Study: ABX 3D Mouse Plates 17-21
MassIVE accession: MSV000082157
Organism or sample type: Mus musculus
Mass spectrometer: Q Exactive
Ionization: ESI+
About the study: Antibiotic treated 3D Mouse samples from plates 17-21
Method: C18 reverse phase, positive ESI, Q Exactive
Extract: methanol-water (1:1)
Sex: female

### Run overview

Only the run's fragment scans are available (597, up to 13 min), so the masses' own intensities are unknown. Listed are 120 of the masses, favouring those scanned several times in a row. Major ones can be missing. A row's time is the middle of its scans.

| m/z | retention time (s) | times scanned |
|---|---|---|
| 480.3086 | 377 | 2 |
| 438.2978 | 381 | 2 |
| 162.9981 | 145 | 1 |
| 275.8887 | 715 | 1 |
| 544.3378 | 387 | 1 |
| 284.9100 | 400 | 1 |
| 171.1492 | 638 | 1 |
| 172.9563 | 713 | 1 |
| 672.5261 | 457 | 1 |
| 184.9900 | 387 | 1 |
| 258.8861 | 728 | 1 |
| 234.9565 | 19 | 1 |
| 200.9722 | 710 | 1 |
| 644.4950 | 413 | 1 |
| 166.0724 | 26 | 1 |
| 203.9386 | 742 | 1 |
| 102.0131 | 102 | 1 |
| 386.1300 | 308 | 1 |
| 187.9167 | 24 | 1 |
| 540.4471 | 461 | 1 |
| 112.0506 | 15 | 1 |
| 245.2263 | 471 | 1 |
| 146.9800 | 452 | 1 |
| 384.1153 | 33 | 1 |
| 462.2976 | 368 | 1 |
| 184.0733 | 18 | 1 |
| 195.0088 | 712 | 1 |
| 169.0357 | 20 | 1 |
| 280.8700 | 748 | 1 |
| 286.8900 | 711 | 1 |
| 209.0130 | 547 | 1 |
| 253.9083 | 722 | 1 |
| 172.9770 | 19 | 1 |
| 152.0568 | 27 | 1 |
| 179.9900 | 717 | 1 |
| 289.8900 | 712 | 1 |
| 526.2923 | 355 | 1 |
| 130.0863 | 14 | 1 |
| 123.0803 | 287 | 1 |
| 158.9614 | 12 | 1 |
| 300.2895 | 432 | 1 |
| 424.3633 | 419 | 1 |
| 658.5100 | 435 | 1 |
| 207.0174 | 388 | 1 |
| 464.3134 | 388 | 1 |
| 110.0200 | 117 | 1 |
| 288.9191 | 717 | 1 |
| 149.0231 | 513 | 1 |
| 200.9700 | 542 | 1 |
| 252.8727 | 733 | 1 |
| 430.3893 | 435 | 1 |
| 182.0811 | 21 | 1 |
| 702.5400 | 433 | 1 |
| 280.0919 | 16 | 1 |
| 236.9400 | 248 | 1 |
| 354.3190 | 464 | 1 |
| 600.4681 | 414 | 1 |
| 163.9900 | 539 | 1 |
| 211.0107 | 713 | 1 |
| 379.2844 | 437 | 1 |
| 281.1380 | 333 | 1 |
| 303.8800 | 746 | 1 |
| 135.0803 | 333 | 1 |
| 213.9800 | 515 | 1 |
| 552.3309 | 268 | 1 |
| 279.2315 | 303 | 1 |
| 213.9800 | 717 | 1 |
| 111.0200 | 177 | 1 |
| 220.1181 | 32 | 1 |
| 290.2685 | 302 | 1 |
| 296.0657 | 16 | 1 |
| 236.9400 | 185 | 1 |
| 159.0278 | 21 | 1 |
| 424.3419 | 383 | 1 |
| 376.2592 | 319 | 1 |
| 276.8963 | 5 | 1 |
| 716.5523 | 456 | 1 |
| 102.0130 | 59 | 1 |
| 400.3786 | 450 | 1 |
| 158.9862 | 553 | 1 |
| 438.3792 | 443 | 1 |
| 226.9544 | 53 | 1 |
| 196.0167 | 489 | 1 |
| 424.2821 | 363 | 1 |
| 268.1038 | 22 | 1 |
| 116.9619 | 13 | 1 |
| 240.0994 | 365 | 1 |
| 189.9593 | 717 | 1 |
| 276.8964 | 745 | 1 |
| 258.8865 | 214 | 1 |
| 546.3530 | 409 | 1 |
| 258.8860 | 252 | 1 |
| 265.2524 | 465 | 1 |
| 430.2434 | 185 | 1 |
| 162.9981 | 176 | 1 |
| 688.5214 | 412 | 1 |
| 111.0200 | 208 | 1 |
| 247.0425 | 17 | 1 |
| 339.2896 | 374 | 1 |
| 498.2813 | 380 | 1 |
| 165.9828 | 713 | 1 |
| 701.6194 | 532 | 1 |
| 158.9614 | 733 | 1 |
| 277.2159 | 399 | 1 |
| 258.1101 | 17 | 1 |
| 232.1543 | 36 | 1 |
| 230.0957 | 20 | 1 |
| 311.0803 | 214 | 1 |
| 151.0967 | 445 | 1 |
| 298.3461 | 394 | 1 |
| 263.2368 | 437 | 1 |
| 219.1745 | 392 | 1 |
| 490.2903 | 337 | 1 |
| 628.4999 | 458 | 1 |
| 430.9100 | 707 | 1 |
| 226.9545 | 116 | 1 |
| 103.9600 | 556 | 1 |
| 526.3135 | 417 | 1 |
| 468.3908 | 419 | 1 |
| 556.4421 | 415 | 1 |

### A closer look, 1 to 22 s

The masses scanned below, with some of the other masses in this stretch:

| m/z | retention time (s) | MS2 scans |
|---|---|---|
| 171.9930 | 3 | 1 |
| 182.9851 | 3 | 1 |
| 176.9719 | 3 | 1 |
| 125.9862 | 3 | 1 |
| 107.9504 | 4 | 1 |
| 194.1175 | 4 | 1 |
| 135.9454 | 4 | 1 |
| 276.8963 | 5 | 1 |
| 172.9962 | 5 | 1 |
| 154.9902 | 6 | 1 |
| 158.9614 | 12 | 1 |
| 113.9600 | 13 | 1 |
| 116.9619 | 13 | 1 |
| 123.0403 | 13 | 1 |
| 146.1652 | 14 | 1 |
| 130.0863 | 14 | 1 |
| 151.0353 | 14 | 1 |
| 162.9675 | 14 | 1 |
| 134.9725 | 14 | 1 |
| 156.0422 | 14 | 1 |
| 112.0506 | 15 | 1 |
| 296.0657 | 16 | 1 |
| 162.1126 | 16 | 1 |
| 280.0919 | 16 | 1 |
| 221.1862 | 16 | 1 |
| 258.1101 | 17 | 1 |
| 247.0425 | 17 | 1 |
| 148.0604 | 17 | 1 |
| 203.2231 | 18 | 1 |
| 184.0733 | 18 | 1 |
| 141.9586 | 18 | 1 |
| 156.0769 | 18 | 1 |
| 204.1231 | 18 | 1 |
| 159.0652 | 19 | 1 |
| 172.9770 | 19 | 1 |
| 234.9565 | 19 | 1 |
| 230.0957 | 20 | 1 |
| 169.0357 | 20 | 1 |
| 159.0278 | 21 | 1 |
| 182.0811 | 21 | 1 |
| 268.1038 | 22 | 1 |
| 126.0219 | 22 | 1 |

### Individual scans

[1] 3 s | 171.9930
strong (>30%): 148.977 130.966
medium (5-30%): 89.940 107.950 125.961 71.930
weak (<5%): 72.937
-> Reads as inorganic or metal-containing ion. Estimated probability 0.80.

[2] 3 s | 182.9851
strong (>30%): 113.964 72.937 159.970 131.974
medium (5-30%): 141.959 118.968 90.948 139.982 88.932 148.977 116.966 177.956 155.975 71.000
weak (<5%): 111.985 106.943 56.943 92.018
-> Reads as inorganic or metal-containing ion. Estimated probability 0.80.

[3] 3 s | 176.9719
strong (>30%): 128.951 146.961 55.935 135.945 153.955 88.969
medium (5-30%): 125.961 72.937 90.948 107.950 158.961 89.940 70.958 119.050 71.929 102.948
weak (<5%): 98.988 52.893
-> Reads as inorganic or metal-containing ion. Estimated probability 0.80.

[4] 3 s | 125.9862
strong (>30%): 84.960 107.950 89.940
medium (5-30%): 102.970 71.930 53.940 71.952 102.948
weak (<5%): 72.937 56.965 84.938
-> Reads as inorganic or metal-containing ion. Estimated probability 0.80.

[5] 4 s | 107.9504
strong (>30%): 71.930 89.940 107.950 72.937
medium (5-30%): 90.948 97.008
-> Reads as inorganic or metal-containing ion. Estimated probability 0.80.

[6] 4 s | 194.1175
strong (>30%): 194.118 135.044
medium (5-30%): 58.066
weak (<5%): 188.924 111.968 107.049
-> Neutral losses: C3H9N to 135.044. [M]+ of C11H16NO2; best candidate, uncertain: (4-carboxyphenyl)methyl-trimethylazanium, C[N+](C)(C)Cc1ccc(C(=O)O)cc1. Estimated probability 0.58.
Possible structures for C11H16NO2 [M]+ (probability): (4-carboxyphenyl)methyl-trimethylazanium, C[N+](C)(C)Cc1ccc(C(=O)O)cc1 0.58; (3-carboxyphenyl)methyl-trimethylazanium, C[N+](C)(C)Cc1cccc(C(=O)O)c1 0.06; not listed 0.36

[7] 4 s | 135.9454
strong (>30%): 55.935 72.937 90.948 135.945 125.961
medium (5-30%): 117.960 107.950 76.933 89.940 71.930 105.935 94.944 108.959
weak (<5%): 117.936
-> Reads as inorganic or metal-containing ion. Estimated probability 0.80.

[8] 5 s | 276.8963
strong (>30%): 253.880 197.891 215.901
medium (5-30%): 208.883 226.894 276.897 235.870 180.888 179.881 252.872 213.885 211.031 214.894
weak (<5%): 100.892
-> Reads as inorganic or metal-containing ion. Estimated probability 0.80.

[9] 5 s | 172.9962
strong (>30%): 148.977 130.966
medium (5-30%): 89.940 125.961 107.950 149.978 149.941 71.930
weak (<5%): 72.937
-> Reads as inorganic or metal-containing ion. Estimated probability 0.80.

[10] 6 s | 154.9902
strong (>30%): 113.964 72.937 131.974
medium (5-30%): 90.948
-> Reads as inorganic or metal-containing ion. Estimated probability 0.80.

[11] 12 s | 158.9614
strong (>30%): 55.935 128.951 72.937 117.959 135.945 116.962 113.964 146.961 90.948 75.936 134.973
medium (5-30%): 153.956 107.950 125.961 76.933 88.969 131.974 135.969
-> Reads as salt cluster ion. Estimated probability 0.80.

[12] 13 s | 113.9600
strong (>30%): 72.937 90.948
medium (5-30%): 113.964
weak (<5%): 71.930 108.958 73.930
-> Reads as inorganic or metal-containing ion. Estimated probability 0.80.

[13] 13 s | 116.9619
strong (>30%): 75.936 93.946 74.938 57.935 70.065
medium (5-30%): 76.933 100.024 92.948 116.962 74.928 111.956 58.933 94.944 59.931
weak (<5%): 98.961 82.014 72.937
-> Reads as inorganic or metal-containing ion. Estimated probability 0.80.

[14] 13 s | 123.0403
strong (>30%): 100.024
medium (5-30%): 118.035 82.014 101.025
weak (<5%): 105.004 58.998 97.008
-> Probably not a sample metabolite as such: magnesium adduct ion, MgC4H7N2O+. Estimated probability 0.89.

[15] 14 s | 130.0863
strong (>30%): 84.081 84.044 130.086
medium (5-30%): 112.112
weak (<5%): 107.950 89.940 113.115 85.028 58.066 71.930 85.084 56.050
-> Neutral losses: CH2O2 to 84.081, C2H6O to 84.044. Fragments: 84.081 C5H10N+, 84.044 C4H6NO+. [M+H]+ of C6H11NO2; best candidate, uncertain: Pipecolic acid, O=C(O)C1CCCCN1. Estimated probability 0.68.
Possible structures for C6H11NO2 [M+H]+ (probability): Pipecolic acid, O=C(O)C1CCCCN1 0.68; not listed 0.32

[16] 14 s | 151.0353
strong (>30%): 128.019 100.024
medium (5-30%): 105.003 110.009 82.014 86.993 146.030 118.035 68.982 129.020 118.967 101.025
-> Probably not a sample metabolite as such: magnesium adduct ion, MgC5H7N2O2+. Estimated probability 0.79.

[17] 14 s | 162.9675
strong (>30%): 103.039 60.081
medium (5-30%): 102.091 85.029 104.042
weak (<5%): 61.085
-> Reads as inorganic or metal-containing ion. A better scan would help confirm this. Estimated probability 0.78.

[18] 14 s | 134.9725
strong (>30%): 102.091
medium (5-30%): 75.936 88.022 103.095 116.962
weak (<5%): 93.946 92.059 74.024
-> Reads as inorganic or metal-containing ion. A better scan would help confirm this. Estimated probability 0.78.

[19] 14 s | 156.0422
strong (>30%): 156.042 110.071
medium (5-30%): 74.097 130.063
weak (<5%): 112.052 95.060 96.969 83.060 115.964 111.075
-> Reads as inorganic or metal-containing ion. A better scan would help confirm this. Estimated probability 0.78.

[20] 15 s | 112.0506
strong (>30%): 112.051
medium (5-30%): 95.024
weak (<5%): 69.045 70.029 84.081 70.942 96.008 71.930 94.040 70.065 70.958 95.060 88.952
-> Neutral losses: NH3 to 95.024, H2O to 94.040, HNCO to 69.045. Fragments: 95.024 C4H3N2O+, 94.040 C4H4N3+, 70.029 C3H4NO+, 69.045 C3H5N2+. Likely Cytosine, N=c1ccnc(O)[nH]1 (C4H5N3O, [M+H]+). Estimated probability 0.72. Class: Diazines.
Possible structures for C4H5N3O [M+H]+ (probability): Cytosine, N=c1ccnc(O)[nH]1 0.72; Isocytosine, Nc1nc(=O)cc[nH]1 0.04; not listed 0.24

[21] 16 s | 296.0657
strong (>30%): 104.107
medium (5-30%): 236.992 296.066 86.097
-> Neutral losses: C3H9N to 236.992. Assigned product ions: 236.992 C5H11KO6P+, 104.107 C5H14NO+, 86.097 C5H12N+. Likely Glycero-3-phosphocholine, C[N+](C)(C)CCOP(=O)([O-])OCC(O)CO (C8H20NO6P, [M+K]+). Estimated probability 0.87. Class: Glycerophospholipids.
Possible structures for C8H20NO6P [M+K]+ (probability): Glycero-3-phosphocholine, C[N+](C)(C)CCOP(=O)([O-])OCC(O)CO 0.87; not listed 0.13

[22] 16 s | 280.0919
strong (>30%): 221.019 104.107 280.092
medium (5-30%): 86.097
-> Appears at about the same time as scan 21, and together they fit one molecule, C8H20NO6P, as [M+K]+ there and [M+Na]+ here. Assigned ions: 221.019 C5H11NaO6P+, 104.107 C5H14NO+, 86.097 C5H12N+. Glycero-3-phosphocholine, C[N+](C)(C)CCOP(=O)([O-])OCC(O)CO; C8H20NO6P, [M+Na]+. No standard was run. Estimated probability 0.98. Class: Glycerophospholipids.
Possible structures for C8H20NO6P [M+Na]+ (probability): Glycero-3-phosphocholine, C[N+](C)(C)CCOP(=O)([O-])OCC(O)CO 0.98; not listed 0.02

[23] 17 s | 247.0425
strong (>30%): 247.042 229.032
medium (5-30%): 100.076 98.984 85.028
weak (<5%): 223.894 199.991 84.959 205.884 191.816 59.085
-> Neutral losses: H2O to 229.032. Peaks explained: 229.032 C7H10NaO7+, 85.028 C4H5O2+. Ion C7H12NaO8+, likely [M+Na]+ of C7H12O8; structure open. Estimated probability 0.89.
Possible structures for C7H12O8 [M+Na]+ (probability): O=C(O)OCC1OC(O)C(O)C(O)C1O 0.15; 2,3-dihydroxy-3-(3,4,5-trihydroxyoxolan-2-yl)propanoic acid, O=C(O)C(O)C(O)C1OC(O)C(O)C1O 0.08; 2,3,4,5,6-pentahydroxy-7-oxoheptanoic acid, O=CC(O)C(O)C(O)C(O)C(O)C(=O)O 0.05; O=C(O)C(O)C1OC(O)C(O)C(O)C1O (in silico) 0.03; not listed 0.69

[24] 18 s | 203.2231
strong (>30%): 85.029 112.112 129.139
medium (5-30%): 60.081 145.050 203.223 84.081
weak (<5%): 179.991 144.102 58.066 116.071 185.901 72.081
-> Fragment formulas: 129.139 C7H17N2+, 84.081 C5H10N+, 60.081 C3H10N+. Spermine, NCCCNCCCCNCCCN; C10H26N4, [M+H]+. No standard was run. Much of the strong signal is not assigned to this ion.

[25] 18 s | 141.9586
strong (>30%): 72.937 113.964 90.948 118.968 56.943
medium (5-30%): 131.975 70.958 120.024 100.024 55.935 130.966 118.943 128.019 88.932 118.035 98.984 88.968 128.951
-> Reads as inorganic or metal-containing ion. Estimated probability 0.80.

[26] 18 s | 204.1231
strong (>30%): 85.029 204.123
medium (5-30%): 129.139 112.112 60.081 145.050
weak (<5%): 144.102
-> Neutral losses: C3H9N to 145.050. Assigned ions: 145.050 C6H9O4+, 112.112 C7H14N+, 85.029 C4H5O2+, 60.081 C3H10N+. Tentatively Acetylcarnitine, CC(=O)OC(CC(=O)O)C[N+](C)(C)C or a related isomer (C9H18NO4, [M]+). Estimated probability 0.70.

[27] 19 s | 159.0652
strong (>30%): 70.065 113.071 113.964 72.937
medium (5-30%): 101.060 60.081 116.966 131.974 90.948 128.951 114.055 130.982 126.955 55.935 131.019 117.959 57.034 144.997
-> Reads as inorganic or metal-containing ion. A better scan would help confirm this. Estimated probability 0.78.

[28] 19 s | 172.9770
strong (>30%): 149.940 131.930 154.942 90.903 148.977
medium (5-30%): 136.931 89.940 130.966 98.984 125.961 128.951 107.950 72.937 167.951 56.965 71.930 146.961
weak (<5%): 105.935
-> Reads as inorganic or metal-containing ion. Estimated probability 0.80.

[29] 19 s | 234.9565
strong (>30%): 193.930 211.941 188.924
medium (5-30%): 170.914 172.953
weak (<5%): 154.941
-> Reads as inorganic or metal-containing ion. Estimated probability 0.80.

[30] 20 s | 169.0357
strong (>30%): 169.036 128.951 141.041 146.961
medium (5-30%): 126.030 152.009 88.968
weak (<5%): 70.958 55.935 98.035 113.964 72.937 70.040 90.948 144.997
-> Neutral losses: NH3 to 152.009, CO to 141.041, HNCO to 126.030. Assigned product ions: 141.041 C4H5N4O2+, 126.030 C4H4N3O2+, 98.035 C3H4N3O+. Likely Uric acid, O=c1[nH]c(=O)c2[nH]c(O)nc2[nH]1 (C5H4N4O3, [M+H]+).

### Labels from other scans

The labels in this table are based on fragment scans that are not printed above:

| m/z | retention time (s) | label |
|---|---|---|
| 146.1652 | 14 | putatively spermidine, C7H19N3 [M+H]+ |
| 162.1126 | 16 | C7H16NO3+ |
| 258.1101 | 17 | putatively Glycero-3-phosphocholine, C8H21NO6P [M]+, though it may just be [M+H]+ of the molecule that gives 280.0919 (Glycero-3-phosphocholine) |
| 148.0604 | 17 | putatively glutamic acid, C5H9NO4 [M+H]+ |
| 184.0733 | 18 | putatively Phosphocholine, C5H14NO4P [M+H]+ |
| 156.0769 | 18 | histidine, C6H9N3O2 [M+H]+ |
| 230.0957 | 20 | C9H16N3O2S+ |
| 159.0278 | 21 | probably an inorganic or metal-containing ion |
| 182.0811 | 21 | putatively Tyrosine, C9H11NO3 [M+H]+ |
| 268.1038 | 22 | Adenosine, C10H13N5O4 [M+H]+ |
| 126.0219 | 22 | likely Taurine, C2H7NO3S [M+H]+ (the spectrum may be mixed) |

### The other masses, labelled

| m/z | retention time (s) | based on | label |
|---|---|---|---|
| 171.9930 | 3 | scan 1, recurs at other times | probably an inorganic or metal-containing ion (perhaps background, or a peak's tail) |
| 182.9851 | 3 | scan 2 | probably an inorganic or metal-containing ion |
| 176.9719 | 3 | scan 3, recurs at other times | probably an inorganic or metal-containing ion (perhaps background, or a peak's tail) |
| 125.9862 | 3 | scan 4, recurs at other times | probably an inorganic or metal-containing ion (perhaps background, or a peak's tail) |
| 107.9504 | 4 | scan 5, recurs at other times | probably an inorganic or metal-containing ion (perhaps background, or a peak's tail) |
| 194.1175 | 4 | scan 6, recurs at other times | tentatively (4-carboxyphenyl)methyl-trimethylazanium, C11H16NO2 [M]+, usually a lab contaminant (perhaps background, or a peak's tail) |
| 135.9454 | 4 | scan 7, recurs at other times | probably an inorganic or metal-containing ion (perhaps background, or a peak's tail) |
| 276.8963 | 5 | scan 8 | probably an inorganic or metal-containing ion |
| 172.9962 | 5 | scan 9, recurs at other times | probably an inorganic or metal-containing ion (perhaps background, or a peak's tail) |
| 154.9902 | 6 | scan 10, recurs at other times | probably an inorganic or metal-containing ion (perhaps background, or a peak's tail) |
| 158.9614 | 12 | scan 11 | probably a salt cluster ion |
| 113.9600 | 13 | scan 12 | probably an inorganic or metal-containing ion |
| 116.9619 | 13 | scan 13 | probably an inorganic or metal-containing ion |
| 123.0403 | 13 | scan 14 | probably a magnesium adduct ion |
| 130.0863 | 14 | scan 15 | tentatively Pipecolic acid, C6H11NO2 [M+H]+ |
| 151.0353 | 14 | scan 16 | probably a magnesium adduct ion |
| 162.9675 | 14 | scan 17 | probably an inorganic or metal-containing ion |
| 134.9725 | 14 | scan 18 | probably an inorganic or metal-containing ion |
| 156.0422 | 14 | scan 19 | probably an inorganic or metal-containing ion |
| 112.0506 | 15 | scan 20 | likely Cytosine, C4H5N3O [M+H]+ |
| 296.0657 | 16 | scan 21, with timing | probably [M+K]+ of the molecule that gives 280.0919 (Glycero-3-phosphocholine) |
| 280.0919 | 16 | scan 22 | Glycero-3-phosphocholine, C8H20NO6P [M+Na]+ |
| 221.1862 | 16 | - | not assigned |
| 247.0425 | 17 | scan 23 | probably C7H12O8 [M+Na]+ |
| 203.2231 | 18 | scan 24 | likely Spermine, C10H26N4 [M+H]+ (the spectrum may be mixed) |
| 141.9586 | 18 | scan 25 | probably an inorganic or metal-containing ion |
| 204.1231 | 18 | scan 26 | tentatively Acetylcarnitine or an isomer, C9H18NO4 [M]+ |
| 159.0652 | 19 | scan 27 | probably an inorganic or metal-containing ion |
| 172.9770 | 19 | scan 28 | probably an inorganic or metal-containing ion |
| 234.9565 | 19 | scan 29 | probably an inorganic or metal-containing ion |
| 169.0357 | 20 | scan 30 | likely Uric acid, C5H4N4O3 [M+H]+ |

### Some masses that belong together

- At 16 s, 2 masses probably come from one molecule, Glycero-3-phosphocholine (C8H20NO6P): 280.0919 [M+Na]+ and 296.0657 [M+K]+.